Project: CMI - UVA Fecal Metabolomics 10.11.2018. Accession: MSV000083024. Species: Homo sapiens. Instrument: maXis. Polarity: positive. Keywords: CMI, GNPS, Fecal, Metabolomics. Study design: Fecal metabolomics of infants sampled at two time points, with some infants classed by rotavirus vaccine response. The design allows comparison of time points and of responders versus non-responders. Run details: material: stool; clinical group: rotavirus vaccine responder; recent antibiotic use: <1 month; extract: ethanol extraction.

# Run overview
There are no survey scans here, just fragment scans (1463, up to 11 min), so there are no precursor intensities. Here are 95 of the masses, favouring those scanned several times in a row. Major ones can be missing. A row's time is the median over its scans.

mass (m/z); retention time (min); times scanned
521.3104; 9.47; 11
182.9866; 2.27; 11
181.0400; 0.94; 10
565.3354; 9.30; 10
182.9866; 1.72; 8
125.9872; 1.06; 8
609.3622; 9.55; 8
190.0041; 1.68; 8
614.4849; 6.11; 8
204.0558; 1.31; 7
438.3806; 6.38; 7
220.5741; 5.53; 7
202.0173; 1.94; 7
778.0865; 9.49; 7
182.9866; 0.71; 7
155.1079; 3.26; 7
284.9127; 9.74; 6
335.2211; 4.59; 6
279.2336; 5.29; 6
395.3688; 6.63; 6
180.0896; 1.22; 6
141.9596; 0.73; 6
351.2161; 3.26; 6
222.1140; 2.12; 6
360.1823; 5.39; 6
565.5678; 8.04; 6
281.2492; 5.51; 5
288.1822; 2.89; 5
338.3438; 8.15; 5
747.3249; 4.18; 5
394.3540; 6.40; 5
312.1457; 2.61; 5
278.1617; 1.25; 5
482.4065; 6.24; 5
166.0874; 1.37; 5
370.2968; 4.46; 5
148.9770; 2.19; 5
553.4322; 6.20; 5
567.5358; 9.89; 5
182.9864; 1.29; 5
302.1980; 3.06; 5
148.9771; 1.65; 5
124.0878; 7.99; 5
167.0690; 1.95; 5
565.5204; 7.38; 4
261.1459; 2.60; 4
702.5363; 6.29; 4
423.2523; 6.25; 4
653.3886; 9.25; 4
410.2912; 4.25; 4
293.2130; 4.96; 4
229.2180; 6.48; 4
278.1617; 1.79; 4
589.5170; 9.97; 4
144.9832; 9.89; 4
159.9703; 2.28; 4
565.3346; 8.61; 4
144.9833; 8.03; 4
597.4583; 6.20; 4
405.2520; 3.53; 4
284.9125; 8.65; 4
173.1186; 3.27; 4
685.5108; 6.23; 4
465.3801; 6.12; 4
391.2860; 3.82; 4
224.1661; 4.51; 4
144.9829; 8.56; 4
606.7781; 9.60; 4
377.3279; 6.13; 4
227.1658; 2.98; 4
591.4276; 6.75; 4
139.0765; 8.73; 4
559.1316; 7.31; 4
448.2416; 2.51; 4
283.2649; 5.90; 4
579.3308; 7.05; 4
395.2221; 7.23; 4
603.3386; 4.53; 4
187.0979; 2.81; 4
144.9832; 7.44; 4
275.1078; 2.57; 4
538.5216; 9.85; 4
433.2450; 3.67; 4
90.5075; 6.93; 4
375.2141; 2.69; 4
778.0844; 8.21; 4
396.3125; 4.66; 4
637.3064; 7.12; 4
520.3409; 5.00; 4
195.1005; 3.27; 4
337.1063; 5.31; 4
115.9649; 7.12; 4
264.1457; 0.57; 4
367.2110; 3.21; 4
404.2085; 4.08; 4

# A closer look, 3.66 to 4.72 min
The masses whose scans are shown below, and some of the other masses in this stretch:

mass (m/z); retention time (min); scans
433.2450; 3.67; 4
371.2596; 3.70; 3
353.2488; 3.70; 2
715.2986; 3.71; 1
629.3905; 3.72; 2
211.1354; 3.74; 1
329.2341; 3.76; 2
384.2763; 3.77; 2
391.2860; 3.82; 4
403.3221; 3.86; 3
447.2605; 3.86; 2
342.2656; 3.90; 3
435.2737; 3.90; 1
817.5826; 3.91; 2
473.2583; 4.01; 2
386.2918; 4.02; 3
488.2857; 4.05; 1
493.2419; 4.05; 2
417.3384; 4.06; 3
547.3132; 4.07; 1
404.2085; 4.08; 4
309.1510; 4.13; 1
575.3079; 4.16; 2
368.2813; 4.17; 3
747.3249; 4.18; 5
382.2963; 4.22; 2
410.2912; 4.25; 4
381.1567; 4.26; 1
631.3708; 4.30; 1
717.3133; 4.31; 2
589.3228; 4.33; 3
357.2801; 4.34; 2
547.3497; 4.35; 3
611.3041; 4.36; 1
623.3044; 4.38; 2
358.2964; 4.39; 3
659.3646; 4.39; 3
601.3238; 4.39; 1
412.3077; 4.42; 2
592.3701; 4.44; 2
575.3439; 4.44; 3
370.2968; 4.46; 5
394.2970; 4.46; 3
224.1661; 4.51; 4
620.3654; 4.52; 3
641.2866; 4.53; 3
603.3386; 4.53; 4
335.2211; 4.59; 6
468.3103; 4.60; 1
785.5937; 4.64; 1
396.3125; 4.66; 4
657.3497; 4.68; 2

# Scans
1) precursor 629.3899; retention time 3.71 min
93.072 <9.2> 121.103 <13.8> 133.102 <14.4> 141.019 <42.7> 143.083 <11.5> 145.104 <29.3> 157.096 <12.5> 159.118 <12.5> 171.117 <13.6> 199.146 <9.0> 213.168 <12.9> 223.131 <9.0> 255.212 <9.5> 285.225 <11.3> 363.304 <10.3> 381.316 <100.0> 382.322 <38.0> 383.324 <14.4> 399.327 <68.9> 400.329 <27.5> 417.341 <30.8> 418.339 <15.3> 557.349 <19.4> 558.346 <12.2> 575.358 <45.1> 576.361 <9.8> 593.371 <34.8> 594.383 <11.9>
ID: Likely formula C33H56O11 ([M+H]+, ion C33H57O11+). Likely class: Steroids and steroid derivatives.
Fragment ions: 594.383 C33H54O9+•; 593.371 C33H53O9+ loss of 2 H2O; 575.358 C33H51O8+ loss of 3 H2O; 558.346 C29H50O10+•; 557.349 C33H49O7+; 417.341 C27H45O3+; 399.327 C27H43O2+; 255.212 C19H27+; 171.117 C13H15+; 159.118 C12H15+; 141.019 C6H5O4+; 133.102 C10H13+; 121.103 C9H13+

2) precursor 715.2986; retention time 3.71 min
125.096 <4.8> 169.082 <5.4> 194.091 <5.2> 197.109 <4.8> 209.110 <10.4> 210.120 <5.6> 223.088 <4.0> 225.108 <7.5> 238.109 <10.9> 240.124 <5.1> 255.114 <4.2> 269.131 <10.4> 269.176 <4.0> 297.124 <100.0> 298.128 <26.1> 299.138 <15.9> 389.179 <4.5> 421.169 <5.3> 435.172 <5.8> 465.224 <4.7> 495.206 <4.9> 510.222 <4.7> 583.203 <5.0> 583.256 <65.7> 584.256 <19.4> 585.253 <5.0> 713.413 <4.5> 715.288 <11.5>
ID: Likely formula C38H42N4O10 ([M+H]+, ion C38H43N4O10+).
Fragment ions: 297.124 C17H17N2O3+; 269.131 C16H17N2O2+; 255.114 C15H15N2O2+; 240.124 C12H18NO4+; 238.109 C12H16NO4+; 209.110 C14H13N2+; 197.109 C13H13N2+; 169.082 C4H13N2O5+; 125.096 C8H13O+

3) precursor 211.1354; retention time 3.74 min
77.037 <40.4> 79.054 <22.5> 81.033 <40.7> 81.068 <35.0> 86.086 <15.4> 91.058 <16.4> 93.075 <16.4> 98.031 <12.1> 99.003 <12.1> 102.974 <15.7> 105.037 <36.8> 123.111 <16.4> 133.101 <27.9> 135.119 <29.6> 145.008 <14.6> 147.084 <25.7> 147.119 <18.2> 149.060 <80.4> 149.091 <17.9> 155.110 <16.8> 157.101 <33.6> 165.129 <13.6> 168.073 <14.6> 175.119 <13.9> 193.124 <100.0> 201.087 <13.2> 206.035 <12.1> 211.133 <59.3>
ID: Best ion formula, uncertain: C12H19O3+.

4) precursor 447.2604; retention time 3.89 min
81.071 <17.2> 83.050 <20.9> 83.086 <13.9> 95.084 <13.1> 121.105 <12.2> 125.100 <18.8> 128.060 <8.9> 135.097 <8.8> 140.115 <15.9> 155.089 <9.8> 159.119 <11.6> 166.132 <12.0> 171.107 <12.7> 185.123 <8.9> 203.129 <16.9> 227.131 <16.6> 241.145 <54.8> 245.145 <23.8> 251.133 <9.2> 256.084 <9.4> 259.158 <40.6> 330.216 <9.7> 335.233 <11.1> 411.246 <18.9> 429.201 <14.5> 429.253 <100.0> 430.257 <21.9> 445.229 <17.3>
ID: Small ions: 83.086 C6H11+, 81.071 C6H9+.

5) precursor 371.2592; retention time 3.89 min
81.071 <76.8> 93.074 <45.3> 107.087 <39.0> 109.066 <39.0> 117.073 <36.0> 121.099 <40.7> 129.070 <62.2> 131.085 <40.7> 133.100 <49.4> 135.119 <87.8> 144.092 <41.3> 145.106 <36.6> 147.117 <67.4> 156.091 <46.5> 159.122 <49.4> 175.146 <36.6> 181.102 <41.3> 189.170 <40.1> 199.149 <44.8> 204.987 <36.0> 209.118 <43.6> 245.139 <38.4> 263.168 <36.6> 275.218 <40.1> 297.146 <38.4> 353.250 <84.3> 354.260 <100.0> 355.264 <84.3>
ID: Best ion formula, uncertain: C24H35O3+. Much of the strong signal is not assigned to this ion.

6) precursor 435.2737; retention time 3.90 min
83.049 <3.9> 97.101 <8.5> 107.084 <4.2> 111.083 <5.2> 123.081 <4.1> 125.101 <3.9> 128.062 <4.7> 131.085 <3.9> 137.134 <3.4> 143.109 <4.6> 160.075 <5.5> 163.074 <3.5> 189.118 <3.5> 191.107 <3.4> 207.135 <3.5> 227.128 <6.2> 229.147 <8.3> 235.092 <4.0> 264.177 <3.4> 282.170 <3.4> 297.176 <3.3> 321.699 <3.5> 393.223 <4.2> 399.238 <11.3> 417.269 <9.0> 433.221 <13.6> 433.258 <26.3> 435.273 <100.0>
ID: Small ions: 143.109 C8H15O2+, 137.134 C10H17+, 123.081 C8H11O+, 97.101 C7H13+.

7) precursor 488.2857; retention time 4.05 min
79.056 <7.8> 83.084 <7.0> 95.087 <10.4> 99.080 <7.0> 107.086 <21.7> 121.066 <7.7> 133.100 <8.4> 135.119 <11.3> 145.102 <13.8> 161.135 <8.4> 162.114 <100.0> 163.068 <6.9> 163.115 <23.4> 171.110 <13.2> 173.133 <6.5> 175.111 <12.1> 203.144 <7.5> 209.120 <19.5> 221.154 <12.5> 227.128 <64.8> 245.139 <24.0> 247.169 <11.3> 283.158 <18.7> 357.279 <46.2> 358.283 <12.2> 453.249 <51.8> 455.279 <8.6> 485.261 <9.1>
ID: Neutral losses: H2O + NH3 to 453.249. Small ions: 173.133 C13H17+, 145.102 C11H13+, 121.066 C8H9O+, 107.086 C8H11+, 95.087 C7H11+, 79.056 C6H7+.

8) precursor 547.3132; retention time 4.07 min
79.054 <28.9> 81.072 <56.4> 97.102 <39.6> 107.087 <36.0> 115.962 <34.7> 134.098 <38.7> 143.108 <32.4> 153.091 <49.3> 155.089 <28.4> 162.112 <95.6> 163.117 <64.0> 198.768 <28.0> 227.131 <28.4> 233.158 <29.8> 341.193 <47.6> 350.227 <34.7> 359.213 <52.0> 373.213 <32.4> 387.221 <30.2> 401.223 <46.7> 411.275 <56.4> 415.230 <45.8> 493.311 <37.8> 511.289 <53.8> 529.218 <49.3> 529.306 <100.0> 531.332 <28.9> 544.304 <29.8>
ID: Small ions: 97.102 C7H13+, 79.054 C6H7+.

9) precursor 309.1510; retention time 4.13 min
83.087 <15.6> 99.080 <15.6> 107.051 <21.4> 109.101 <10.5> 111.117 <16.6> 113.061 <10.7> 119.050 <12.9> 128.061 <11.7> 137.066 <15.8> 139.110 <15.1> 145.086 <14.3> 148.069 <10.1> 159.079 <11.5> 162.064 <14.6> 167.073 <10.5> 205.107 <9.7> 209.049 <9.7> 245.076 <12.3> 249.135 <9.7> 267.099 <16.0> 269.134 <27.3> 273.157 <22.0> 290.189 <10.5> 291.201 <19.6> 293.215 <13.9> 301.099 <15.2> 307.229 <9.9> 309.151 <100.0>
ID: Composition C20H21O3+; not identified further. A better scan would help confirm this. Much of the strong signal is not assigned to this ion.

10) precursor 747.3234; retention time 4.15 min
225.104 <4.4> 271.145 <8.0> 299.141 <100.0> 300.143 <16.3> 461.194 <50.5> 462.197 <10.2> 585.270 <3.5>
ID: [M+H]+ of C39H46N4O11; a weak lead is C=CC1=C(C)C(=Cc2[nH]c(Cc3[nH]c(C=C4NC(=O)C(C)=C4C=C)c(C)c3CCC(=O)OCC3OC(O)C(O)C(O)C3O)c(CCC(=O)O)c2C)NC1=O or something close to it.
Chance of each structure for C39H46N4O11 [M+H]+: 0.08 C=CC1=C(C)C(=Cc2[nH]c(Cc3[nH]c(C=C4NC(=O)C(C)=C4C=C)c(C)c3CCC(=O)OCC3OC(O)C(O)C(O)C3O)c(CCC(=O)O)c2C)NC1=O; 0.08 C=CC1=C(C)C(=Cc2[nH]c(Cc3[nH]c(C=C4NC(=O)C(C)=C4C=C)c(C)c3CCC(=O)O)c(CCC(=O)OC3OC(CO)C(O)C(O)C3O)c2C)NC1=O; 0.03 C=CC1=C(C)C(=Cc2[nH]c(Cc3[nH]c(C=C4NC(=O)C(C)=C4C=C)c(C)c3CCC(=O)O)c(CCC(=O)OC3C(O)OC(CO)C(O)C3O)c2C)NC1=O (in silico); 0.81 none of these
Fragment ions: 461.194 C23H29N2O8+; 299.141 C17H19N2O3+; 271.145 C16H19N2O2+; 225.104 C14H13N2O+

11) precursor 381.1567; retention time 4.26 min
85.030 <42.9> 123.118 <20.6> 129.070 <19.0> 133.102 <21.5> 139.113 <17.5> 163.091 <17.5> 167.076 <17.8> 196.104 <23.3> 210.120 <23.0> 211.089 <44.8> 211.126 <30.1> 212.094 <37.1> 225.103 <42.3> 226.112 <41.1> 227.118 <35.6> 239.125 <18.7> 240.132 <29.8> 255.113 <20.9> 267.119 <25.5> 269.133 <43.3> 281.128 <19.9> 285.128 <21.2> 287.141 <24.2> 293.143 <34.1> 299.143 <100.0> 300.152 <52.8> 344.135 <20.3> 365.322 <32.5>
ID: Small ions: 139.113 C9H15O+, 133.102 C10H13+, 129.070 C10H9+, 123.118 C9H15+, 85.030 C4H5O2+.

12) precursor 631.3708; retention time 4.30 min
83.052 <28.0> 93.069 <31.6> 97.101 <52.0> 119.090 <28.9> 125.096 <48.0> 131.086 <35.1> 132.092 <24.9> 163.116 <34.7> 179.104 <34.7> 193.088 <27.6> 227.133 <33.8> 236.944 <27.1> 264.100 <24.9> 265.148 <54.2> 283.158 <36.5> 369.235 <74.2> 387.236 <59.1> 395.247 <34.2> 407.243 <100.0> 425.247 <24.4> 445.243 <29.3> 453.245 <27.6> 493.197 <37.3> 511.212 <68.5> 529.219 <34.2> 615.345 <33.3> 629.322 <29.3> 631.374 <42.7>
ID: Small ions: 131.086 C10H11+, 97.101 C7H13+.

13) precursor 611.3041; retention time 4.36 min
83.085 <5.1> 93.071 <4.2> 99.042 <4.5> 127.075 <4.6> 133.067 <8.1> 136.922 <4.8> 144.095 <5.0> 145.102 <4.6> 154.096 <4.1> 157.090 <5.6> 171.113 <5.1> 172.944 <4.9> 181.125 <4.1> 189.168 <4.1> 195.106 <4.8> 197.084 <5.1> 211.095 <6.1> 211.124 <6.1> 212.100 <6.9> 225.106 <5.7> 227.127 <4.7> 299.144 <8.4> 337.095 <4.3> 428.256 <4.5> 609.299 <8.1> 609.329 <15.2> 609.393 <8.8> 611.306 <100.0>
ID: Best ion formula, uncertain: C29H48NaO12+. Another ion of the same compound would help confirm this.

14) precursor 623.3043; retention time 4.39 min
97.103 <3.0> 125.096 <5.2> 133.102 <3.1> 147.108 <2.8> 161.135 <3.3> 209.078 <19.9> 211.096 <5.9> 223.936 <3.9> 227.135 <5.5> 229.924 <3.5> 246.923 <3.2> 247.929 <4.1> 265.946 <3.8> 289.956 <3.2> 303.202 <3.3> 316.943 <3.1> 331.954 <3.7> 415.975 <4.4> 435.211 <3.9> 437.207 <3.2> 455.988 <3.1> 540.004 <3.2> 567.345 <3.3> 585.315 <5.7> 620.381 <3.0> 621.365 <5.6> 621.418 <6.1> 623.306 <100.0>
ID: Small ions: 133.102 C10H13+.

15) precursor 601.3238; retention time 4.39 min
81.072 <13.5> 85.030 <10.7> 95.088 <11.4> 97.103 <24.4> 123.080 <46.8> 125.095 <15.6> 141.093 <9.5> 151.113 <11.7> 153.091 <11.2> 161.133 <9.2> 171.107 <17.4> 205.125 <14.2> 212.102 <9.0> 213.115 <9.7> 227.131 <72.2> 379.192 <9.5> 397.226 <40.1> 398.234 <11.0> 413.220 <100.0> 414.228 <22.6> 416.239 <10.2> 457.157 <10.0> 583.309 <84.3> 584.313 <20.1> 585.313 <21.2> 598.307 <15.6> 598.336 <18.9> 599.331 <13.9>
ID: Small ions: 161.133 C12H17+, 151.113 C10H15O+, 97.103 C7H13+, 85.030 C4H5O2+.

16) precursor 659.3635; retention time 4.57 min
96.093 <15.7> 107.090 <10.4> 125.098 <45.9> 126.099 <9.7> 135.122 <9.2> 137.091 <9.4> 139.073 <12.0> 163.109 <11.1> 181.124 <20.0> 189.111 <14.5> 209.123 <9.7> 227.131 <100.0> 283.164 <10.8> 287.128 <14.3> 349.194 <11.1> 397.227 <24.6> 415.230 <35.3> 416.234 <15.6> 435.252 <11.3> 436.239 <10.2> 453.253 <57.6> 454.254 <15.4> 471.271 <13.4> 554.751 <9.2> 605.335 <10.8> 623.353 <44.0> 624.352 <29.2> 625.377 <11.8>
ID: Neutral losses: H2S to 625.377. Small ions: 125.098 C8H13O+.

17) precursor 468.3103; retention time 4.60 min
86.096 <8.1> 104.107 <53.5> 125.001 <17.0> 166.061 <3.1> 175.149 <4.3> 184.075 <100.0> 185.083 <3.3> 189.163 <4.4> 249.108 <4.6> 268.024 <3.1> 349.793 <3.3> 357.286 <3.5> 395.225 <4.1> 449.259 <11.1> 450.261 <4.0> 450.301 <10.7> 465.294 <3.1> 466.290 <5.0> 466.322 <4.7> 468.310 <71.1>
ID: [M+H]+ of LPC 14:0, C22H46NO7P (rule-based lipid annotation).
Fragment ions: 468.310 C22H47NO7P+ precursor; 450.301 C22H45NO6P+ loss of H2O; 184.075 C5H15NO4P+; 175.149 C13H19+; 125.001 C2H6O4P+; 104.107 C5H14NO+; 86.096 C5H12N+

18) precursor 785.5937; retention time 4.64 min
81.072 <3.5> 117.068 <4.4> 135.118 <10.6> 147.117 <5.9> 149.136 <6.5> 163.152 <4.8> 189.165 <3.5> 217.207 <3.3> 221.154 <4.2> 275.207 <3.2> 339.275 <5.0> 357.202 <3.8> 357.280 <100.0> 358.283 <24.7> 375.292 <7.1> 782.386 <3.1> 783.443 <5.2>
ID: Composition C48H81O8+; not identified further.
Fragment ions: 375.292 C24H39O3+; 357.280 C24H37O2+; 221.154 C14H21O2+; 147.117 C11H15+; 135.118 C10H15+

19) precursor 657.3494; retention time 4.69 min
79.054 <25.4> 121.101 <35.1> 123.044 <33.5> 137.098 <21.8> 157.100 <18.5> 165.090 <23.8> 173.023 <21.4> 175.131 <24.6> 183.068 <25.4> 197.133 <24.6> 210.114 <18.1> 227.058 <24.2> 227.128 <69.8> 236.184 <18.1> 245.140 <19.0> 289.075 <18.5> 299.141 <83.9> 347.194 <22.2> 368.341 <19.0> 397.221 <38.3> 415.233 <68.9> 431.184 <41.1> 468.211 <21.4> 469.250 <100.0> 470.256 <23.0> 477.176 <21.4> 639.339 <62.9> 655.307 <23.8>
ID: Best formula C36H42F2N8O2 as [M+H]+; not identified further.
Fragment ions: 639.339 C36H41F2N8O+ loss of H2O; 477.176 C24H21F2N7O2+•; 468.211 C29H27FN3O2+; 397.221 C23H27F2N4+; 299.141 C10H16FN8O2+; 227.128 C8H15N6O2+; 227.058 C11H7N4O2+; 137.098 C6H14FO2+; 121.101 C9H13+; 79.054 C6H7+

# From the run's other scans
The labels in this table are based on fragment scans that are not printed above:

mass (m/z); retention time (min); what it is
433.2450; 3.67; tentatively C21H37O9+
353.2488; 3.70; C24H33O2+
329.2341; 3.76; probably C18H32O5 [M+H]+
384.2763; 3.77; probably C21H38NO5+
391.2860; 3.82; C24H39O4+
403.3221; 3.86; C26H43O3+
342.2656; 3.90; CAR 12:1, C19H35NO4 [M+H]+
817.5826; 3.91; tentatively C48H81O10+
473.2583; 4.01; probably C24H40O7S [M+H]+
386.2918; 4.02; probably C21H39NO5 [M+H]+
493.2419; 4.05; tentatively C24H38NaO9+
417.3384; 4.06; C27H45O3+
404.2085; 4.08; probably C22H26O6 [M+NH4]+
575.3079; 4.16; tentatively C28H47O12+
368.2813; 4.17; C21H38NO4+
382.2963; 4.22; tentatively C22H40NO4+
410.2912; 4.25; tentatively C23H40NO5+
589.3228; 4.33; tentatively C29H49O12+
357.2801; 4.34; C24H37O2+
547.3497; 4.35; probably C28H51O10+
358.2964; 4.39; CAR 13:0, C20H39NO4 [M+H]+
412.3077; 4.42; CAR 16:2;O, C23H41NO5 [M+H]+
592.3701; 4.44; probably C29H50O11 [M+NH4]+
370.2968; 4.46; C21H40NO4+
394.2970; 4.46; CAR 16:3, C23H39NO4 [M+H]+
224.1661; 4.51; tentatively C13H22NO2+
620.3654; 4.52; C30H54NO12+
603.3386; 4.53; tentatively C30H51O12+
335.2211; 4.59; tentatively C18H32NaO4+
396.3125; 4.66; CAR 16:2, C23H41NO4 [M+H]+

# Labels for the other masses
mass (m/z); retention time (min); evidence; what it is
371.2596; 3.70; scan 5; tentatively C24H35O3+ (the spectrum may be mixed)
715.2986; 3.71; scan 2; probably C38H42N4O10 [M+H]+
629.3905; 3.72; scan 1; probably C33H56O11 [M+H]+
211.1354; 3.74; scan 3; tentatively C12H19O3+
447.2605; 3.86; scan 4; unknown
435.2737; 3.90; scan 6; unknown
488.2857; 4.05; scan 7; unknown
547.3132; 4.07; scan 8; unknown
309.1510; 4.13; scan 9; probably C20H21O3+ (the spectrum may be mixed)
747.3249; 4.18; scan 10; tentatively C=CC1=C(C)C(=Cc2[nH]c(Cc3[nH]c(C=C4NC(=O)C(C)=C4C=C)c(C)c3CCC(=O)OCC3OC(O)C(O)C(O)C3O)c(CCC(=O)O)c2C)NC1=O or an isomer, C39H46N4O11 [M+H]+
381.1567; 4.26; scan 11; unknown
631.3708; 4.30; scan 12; unknown
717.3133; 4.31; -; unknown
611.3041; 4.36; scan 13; tentatively C29H48NaO12+
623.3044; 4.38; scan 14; unknown
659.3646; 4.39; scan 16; unknown
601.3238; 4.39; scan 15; unknown
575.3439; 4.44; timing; probably [M+H]+ of the molecule that gives 592.3701 (C29H50O11)
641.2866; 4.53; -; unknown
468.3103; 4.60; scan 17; LPC 14:0, C22H46NO7P [M+H]+
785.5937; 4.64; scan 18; C48H81O8+
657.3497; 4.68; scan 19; probably C36H42F2N8O2 [M+H]+

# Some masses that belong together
- At 4.44 min, 2 masses probably come from one molecule, C29H50O11: 592.3701 [M+NH4]+ and 575.3439 [M+H]+.